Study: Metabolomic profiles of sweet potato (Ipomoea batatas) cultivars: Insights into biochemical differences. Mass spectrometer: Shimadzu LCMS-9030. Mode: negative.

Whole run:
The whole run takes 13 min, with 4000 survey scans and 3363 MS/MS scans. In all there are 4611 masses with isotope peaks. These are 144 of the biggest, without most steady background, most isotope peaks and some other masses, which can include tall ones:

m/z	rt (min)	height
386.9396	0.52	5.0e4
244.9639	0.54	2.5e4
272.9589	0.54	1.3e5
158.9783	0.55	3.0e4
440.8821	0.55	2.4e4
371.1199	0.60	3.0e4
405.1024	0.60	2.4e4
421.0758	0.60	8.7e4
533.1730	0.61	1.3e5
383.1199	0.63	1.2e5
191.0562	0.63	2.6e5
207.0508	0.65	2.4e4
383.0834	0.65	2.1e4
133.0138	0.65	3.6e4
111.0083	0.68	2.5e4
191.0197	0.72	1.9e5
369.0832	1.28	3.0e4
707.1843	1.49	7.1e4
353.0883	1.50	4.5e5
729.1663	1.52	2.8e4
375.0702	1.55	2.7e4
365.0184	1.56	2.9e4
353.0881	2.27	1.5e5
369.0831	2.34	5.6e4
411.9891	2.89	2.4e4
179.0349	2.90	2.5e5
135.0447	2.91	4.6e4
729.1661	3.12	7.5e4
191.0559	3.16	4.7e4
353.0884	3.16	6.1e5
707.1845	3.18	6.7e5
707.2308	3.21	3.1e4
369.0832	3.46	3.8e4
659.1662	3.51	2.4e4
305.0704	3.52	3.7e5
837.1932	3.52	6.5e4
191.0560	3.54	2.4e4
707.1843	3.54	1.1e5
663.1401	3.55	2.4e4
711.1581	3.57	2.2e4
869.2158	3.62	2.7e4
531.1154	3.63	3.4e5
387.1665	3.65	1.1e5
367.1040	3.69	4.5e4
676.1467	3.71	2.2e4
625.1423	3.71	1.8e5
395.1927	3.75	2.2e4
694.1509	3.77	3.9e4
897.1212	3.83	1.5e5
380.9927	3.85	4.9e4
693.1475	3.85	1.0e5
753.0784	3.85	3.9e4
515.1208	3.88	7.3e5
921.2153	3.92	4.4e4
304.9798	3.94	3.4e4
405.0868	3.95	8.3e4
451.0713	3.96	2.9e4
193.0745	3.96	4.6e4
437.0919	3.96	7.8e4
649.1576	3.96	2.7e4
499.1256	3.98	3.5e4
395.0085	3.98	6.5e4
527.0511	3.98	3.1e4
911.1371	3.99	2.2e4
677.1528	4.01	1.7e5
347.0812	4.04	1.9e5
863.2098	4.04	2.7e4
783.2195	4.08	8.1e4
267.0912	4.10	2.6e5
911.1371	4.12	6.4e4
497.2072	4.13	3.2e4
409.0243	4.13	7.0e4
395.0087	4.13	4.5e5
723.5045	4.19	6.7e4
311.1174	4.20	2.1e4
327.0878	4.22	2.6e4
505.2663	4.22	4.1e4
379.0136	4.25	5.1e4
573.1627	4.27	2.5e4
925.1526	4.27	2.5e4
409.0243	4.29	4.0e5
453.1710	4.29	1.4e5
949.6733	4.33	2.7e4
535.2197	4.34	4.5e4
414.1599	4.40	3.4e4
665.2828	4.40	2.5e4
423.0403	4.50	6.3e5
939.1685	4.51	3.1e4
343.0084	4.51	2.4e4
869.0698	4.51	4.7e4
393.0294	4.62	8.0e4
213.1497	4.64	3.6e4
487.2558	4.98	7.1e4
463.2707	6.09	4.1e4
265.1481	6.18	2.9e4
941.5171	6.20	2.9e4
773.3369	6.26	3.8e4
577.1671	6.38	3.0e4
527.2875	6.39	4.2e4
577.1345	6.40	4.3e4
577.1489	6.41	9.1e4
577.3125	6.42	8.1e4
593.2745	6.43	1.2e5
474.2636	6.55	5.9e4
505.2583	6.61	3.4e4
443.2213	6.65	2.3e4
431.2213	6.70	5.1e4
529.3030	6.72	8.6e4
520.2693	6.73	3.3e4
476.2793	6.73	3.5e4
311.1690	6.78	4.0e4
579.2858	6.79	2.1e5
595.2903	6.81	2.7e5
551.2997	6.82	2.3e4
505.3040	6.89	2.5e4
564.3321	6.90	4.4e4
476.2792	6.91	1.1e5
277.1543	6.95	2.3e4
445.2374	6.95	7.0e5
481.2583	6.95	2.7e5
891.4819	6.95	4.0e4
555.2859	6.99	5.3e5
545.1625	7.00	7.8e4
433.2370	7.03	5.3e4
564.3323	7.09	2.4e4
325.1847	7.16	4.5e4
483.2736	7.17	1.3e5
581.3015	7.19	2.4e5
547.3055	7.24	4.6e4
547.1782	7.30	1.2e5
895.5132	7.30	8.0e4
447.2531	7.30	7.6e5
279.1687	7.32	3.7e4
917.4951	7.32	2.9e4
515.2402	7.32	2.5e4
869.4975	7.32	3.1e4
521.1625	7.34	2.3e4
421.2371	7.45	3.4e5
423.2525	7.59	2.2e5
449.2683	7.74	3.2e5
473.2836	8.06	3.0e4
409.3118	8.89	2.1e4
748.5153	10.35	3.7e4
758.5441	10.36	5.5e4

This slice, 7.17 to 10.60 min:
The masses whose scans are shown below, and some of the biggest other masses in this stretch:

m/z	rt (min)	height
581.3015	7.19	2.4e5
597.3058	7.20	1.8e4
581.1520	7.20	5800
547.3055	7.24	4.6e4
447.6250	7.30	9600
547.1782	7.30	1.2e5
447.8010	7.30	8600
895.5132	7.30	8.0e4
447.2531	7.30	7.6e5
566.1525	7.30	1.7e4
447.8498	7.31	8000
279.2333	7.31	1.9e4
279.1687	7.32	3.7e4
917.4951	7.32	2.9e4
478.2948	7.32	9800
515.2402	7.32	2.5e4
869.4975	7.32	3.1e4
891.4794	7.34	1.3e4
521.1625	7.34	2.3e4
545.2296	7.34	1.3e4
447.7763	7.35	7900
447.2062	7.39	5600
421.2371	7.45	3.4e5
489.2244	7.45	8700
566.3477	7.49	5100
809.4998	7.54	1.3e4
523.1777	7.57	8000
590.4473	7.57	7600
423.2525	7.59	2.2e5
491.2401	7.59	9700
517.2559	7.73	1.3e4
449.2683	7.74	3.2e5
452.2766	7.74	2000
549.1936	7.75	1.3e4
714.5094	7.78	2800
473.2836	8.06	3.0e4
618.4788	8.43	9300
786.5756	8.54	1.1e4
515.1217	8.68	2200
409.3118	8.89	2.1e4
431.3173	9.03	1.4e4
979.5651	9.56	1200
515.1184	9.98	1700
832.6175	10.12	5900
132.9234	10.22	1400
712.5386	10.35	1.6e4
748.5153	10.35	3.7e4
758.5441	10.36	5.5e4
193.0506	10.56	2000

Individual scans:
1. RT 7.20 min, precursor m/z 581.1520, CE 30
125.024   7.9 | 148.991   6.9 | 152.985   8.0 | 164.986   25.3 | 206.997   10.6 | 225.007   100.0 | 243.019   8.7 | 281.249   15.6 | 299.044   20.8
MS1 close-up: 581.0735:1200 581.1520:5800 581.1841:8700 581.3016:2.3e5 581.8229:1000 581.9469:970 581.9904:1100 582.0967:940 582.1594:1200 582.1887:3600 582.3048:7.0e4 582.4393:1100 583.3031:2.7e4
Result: Formula candidates: C18H35N2O15P2- 0.42. The spectrum may be mixed.

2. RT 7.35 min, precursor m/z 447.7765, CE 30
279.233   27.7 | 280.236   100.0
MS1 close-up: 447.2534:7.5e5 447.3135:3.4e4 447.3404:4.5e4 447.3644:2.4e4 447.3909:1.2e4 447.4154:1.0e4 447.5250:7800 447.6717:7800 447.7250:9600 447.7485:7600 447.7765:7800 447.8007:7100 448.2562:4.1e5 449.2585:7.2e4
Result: Reads as multiply charged ion. This ion alone may not settle the call. The spectrum may be mixed.

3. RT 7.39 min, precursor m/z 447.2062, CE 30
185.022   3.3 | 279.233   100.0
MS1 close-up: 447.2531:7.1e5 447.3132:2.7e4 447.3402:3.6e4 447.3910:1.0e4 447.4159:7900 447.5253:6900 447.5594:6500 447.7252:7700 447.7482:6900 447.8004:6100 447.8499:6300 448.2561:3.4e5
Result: Formula candidates: C21H37O6P2- 0.25. The spectrum may be mixed.

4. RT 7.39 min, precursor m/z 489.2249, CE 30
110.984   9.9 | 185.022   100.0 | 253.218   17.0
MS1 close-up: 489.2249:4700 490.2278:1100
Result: C21H39NaO9P-; most likely C20H39O7P as [M-H+HCOONa]-. No structure assigned. Likely class: Glycerophospholipids. This ion alone may not settle the call.

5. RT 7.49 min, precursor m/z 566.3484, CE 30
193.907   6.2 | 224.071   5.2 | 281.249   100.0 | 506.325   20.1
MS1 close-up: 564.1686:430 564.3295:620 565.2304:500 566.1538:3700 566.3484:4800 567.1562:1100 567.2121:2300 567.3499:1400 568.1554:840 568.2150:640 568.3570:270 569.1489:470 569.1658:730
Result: Level 3: LPC 18:1 | C26H52NO7P | [M+HCOO]-. The chain is known only by its carbons and double bonds.
Peak formulas, by exact mass:
- m/z 506.325 C25H49NO7P-
- m/z 281.249 C18H33O2-
- m/z 224.071 C14H10NO2-

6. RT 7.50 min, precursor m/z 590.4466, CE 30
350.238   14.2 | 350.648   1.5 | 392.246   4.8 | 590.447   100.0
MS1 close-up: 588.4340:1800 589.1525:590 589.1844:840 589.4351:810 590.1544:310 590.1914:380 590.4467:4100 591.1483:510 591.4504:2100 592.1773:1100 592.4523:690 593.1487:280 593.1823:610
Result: C32H64NO6S-; most likely C32H65NO6S as [M-H]-. No structure assigned. Likely class: Fatty Acyls.
Peak formulas, by exact mass:
- m/z 590.447 precursor
- m/z 392.246 C19H38NO5S-
- m/z 350.238 C17H36NO4S-

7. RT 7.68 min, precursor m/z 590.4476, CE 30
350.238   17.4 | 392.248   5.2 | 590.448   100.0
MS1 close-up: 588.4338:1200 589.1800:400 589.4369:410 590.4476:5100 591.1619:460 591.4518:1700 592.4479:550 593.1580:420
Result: C32H64NO6S-; most likely C32H65NO6S as [M-H]-. No structure assigned. Likely class: Fatty Acyls.
Peak formulas, by exact mass:
- m/z 590.448 precursor
- m/z 392.248 C19H38NO5S-
- m/z 350.238 C17H36NO4S-

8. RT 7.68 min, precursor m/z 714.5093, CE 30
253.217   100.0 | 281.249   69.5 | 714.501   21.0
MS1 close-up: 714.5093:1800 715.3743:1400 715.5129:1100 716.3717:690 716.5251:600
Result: C39H73NO8P-; most likely C39H74NO8P as [M-H]-. No structure assigned. Likely class: Glycerophospholipids.
Peak formulas, by exact mass:
- m/z 714.501 precursor
- m/z 281.249 C18H33O2-
- m/z 253.217 C16H29O2-

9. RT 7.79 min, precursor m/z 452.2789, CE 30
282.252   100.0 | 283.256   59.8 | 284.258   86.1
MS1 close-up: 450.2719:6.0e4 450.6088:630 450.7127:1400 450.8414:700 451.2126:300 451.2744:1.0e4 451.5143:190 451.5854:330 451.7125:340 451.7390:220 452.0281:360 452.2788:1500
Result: C21H43NO7P-; most likely C21H44NO7P as [M-H]-. No structure assigned. Likely class: Glycerophospholipids. This scan alone may not settle the call.
Candidates for C21H44NO7P [M-H]-, with the chance of each:
- GPNAE 16:0, CCCCCCCCCCCCCCCC(=O)NCCOP(=O)(O)OCC(O)CO (33%)
- CCCCCCCCCCCCCCCC(=O)C(CN)OP(=O)(O)OCC(O)CO (18%)
- other (49%)
Peak formulas, by exact mass:
- m/z 284.258 C17H34NO2-

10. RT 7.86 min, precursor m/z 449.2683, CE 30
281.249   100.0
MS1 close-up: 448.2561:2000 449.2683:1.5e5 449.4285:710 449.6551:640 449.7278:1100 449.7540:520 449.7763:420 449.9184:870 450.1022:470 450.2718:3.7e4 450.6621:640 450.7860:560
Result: C22H42O7P-; most likely C22H43O7P as [M-H]-. No structure assigned. Likely class: Glycerophospholipids.
Candidates for C22H43O7P [M-H]-, with the chance of each:
- CCCCCCCCC=CCCCCCCCC(=O)OCC(O)COP(=O)(O)OC (47%)
- CCCCCCCCC=CCCCCCCCC(=O)OC(CO)COP(=O)(O)OC (17%)
- (2-methoxy-3-phosphonooxypropyl) (Z)-octadec-9-enoate, CCCCCCCCC=CCCCCCCCC(=O)OCC(COP(=O)(O)O)OC (4%)
- other (32%)
Peak formulas, by exact mass:
- m/z 281.249 C18H33O2-

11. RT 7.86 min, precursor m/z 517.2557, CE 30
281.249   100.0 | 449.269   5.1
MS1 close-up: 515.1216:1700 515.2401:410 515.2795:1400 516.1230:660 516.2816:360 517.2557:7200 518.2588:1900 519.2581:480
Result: Appears at about the same time as scan 10, and the two masses fit one molecule, C22H43O7P, as [M-H]- there and [M-H+HCOONa]- here. That would make the ion C23H43NaO9P-.
Peak formulas, by exact mass:
- m/z 281.249 C18H33O2-

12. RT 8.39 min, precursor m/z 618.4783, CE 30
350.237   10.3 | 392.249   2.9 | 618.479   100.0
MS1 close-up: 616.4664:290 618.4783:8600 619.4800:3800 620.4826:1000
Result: C34H68NO6S-; most likely C34H69NO6S as [M-H]-. No structure assigned. Likely class: Fatty Acyls.
Candidates for C34H69NO6S [M-H]-, with the chance of each:
- Sulfobacin A, CC(C)CCCCCCCCCCCC(O)CC(=O)NC(CS(=O)(=O)O)C(O)CCCCCCCCCCCC(C)C (39%)
- other (61%)
Peak formulas, by exact mass:
- m/z 618.479 precursor
- m/z 350.237 C17H36NO4S-

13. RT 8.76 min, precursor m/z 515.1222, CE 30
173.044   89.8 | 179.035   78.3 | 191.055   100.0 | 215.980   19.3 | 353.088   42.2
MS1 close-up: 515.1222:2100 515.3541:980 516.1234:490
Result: Isochlorogenic acid A, O=C(C=Cc1ccc(O)c(O)c1)OC1CC(O)(C(=O)O)CC(OC(=O)C=Cc2ccc(O)c(O)c2)C1O or a close isomer (C25H24O12, [M-H]-). Likely class: Organooxygen compounds.
Peak formulas, by exact mass:
- m/z 353.088 C16H17O9-
- m/z 191.055 C7H11O6-
- m/z 179.035 C9H7O4-

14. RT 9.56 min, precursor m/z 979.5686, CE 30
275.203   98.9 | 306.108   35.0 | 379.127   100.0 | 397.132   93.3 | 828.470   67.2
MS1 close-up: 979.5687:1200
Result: Best ion formula, uncertain: C49H89O15P2-.
Peak formulas, by exact mass:
- m/z 828.470 C43H74O11P2-•
- m/z 397.132 C19H27O5P2-
- m/z 379.127 C12H29O9P2-

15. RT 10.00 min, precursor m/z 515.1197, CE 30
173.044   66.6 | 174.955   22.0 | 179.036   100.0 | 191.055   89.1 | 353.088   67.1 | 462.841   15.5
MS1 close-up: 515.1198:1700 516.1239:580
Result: Isochlorogenic acid A, O=C(C=Cc1ccc(O)c(O)c1)OC1CC(O)(C(=O)O)CC(OC(=O)C=Cc2ccc(O)c(O)c2)C1O or a close isomer (C25H24O12, [M-H]-). Likely class: Organooxygen compounds.
Peak formulas, by exact mass:
- m/z 353.088 C16H17O9-
- m/z 191.055 C7H11O6-
- m/z 179.036 C9H7O4-

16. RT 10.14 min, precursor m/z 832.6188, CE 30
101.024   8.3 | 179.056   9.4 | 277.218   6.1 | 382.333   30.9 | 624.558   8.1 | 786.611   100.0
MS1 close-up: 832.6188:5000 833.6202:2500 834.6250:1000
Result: Ion formula C45H86NO12-; adduct and structure open. Likely class: Fatty Acyls.
Peak formulas, by exact mass:
- m/z 786.611 C44H84NO10-
- m/z 624.558 C38H74NO5-
- m/z 382.333 C23H44NO3-
- m/z 277.218 C18H29O2-
- m/z 179.056 C6H11O6-
- m/z 101.024 C4H5O3-

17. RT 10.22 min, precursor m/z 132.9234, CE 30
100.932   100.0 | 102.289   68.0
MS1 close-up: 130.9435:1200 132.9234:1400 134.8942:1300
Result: Reads as inorganic or metal-containing ion. This scan alone may not settle the call.

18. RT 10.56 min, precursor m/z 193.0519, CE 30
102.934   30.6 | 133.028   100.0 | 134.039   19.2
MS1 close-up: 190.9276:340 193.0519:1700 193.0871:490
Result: Ion formula C10H9O4-; adduct and structure open.
Peak formulas, by exact mass:
- m/z 133.028 C8H5O2-

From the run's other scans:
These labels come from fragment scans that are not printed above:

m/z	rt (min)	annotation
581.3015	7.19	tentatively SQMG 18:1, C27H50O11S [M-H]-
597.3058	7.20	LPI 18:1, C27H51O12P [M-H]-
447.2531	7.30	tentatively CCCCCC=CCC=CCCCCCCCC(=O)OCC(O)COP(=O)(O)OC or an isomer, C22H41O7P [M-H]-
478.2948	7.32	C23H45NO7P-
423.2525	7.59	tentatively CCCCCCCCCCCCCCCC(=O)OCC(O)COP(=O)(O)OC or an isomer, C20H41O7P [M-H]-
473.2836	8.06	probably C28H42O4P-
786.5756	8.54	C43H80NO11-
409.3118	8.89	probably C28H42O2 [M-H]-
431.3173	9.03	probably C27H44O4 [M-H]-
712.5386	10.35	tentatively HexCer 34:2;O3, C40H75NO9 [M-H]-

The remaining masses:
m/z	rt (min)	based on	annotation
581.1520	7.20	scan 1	not assigned
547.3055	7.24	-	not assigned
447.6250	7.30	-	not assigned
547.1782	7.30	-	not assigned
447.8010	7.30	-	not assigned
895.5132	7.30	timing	probably [2M-H]- of the molecule that gives 447.2531 (tentatively CCCCCC=CCC=CCCCCCCCC(=O)OCC(O)COP(=O)(O)OC or an isomer)
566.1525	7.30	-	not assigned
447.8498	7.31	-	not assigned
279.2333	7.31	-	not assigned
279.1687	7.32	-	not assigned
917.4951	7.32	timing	probably [2M+Na-2H]- of the molecule that gives 447.2531 (tentatively CCCCCC=CCC=CCCCCCCCC(=O)OCC(O)COP(=O)(O)OC or an isomer)
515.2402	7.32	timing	probably [M-H+HCOONa]- of the molecule that gives 447.2531 (tentatively CCCCCC=CCC=CCCCCCCCC(=O)OCC(O)COP(=O)(O)OC or an isomer)
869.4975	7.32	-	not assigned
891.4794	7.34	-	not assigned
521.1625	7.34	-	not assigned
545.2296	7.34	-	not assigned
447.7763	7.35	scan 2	probably a multiply charged ion
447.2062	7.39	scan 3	not assigned
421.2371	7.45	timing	probably [M-H]- of the molecule that gives 489.2244 (C20H39O7P)
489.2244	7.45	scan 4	probably C20H39O7P [M-H+HCOONa]-
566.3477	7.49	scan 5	LPC 18:1, C26H52NO7P [M+HCOO]-
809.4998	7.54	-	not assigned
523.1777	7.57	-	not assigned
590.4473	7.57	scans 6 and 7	probably C32H65NO6S [M-H]-
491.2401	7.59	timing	probably [M-H+HCOONa]- of the molecule that gives 423.2525 (tentatively CCCCCCCCCCCCCCCC(=O)OCC(O)COP(=O)(O)OC or an isomer)
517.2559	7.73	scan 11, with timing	probably [M-H+HCOONa]- of the molecule that gives 449.2683 (C22H43O7P)
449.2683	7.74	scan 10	probably C22H43O7P [M-H]-
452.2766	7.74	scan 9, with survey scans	probably an isotope peak of 449.2683, and not the ion that its scan alone suggests
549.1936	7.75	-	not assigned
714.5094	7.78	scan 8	probably C39H74NO8P [M-H]-
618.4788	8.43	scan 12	probably C34H69NO6S [M-H]-
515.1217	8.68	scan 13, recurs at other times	Isochlorogenic acid A or an isomer, C25H24O12 [M-H]- (perhaps background, or a peak's tail)
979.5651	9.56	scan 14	tentatively C49H89O15P2-
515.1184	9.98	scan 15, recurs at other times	Isochlorogenic acid A or an isomer, C25H24O12 [M-H]- (perhaps background, or a peak's tail)
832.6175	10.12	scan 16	C45H86NO12-
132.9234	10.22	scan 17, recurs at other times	probably an inorganic or metal-containing ion (perhaps background, or a peak's tail)
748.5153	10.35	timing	probably [M+Cl]- of the molecule that gives 712.5386 (tentatively HexCer 34:2;O3)
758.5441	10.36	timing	probably [M+HCOO]- of the molecule that gives 712.5386 (tentatively HexCer 34:2;O3)
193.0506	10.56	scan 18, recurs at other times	C10H9O4- (perhaps background, or a peak's tail)

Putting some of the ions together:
- At 7.30 min, 4 masses probably come from one molecule, tentatively CCCCCC=CCC=CCCCCCCCC(=O)OCC(O)COP(=O)(O)OC or an isomer (C22H41O7P): 447.2531 [M-H]-, 515.2402 [M-H+HCOONa]-, 895.5132 [2M-H]- and 917.4951 [2M+Na-2H]-.
- At 7.45 min, 2 masses probably come from one molecule, C20H39O7P: 489.2244 [M-H+HCOONa]- and 421.2371 [M-H]-.
- At 7.59 min, 2 masses probably come from one molecule, tentatively CCCCCCCCCCCCCCCC(=O)OCC(O)COP(=O)(O)OC or an isomer (C20H41O7P): 423.2525 [M-H]- and 491.2401 [M-H+HCOONa]-.
- At 7.74 min, 2 masses probably come from one molecule, C22H43O7P: 449.2683 [M-H]- and 517.2559 [M-H+HCOONa]-.
- At 10.35 min, 3 masses probably come from one molecule, tentatively HexCer 34:2;O3 (C40H75NO9): 712.5386 [M-H]-, 758.5441 [M+HCOO]- and 748.5153 [M+Cl]-.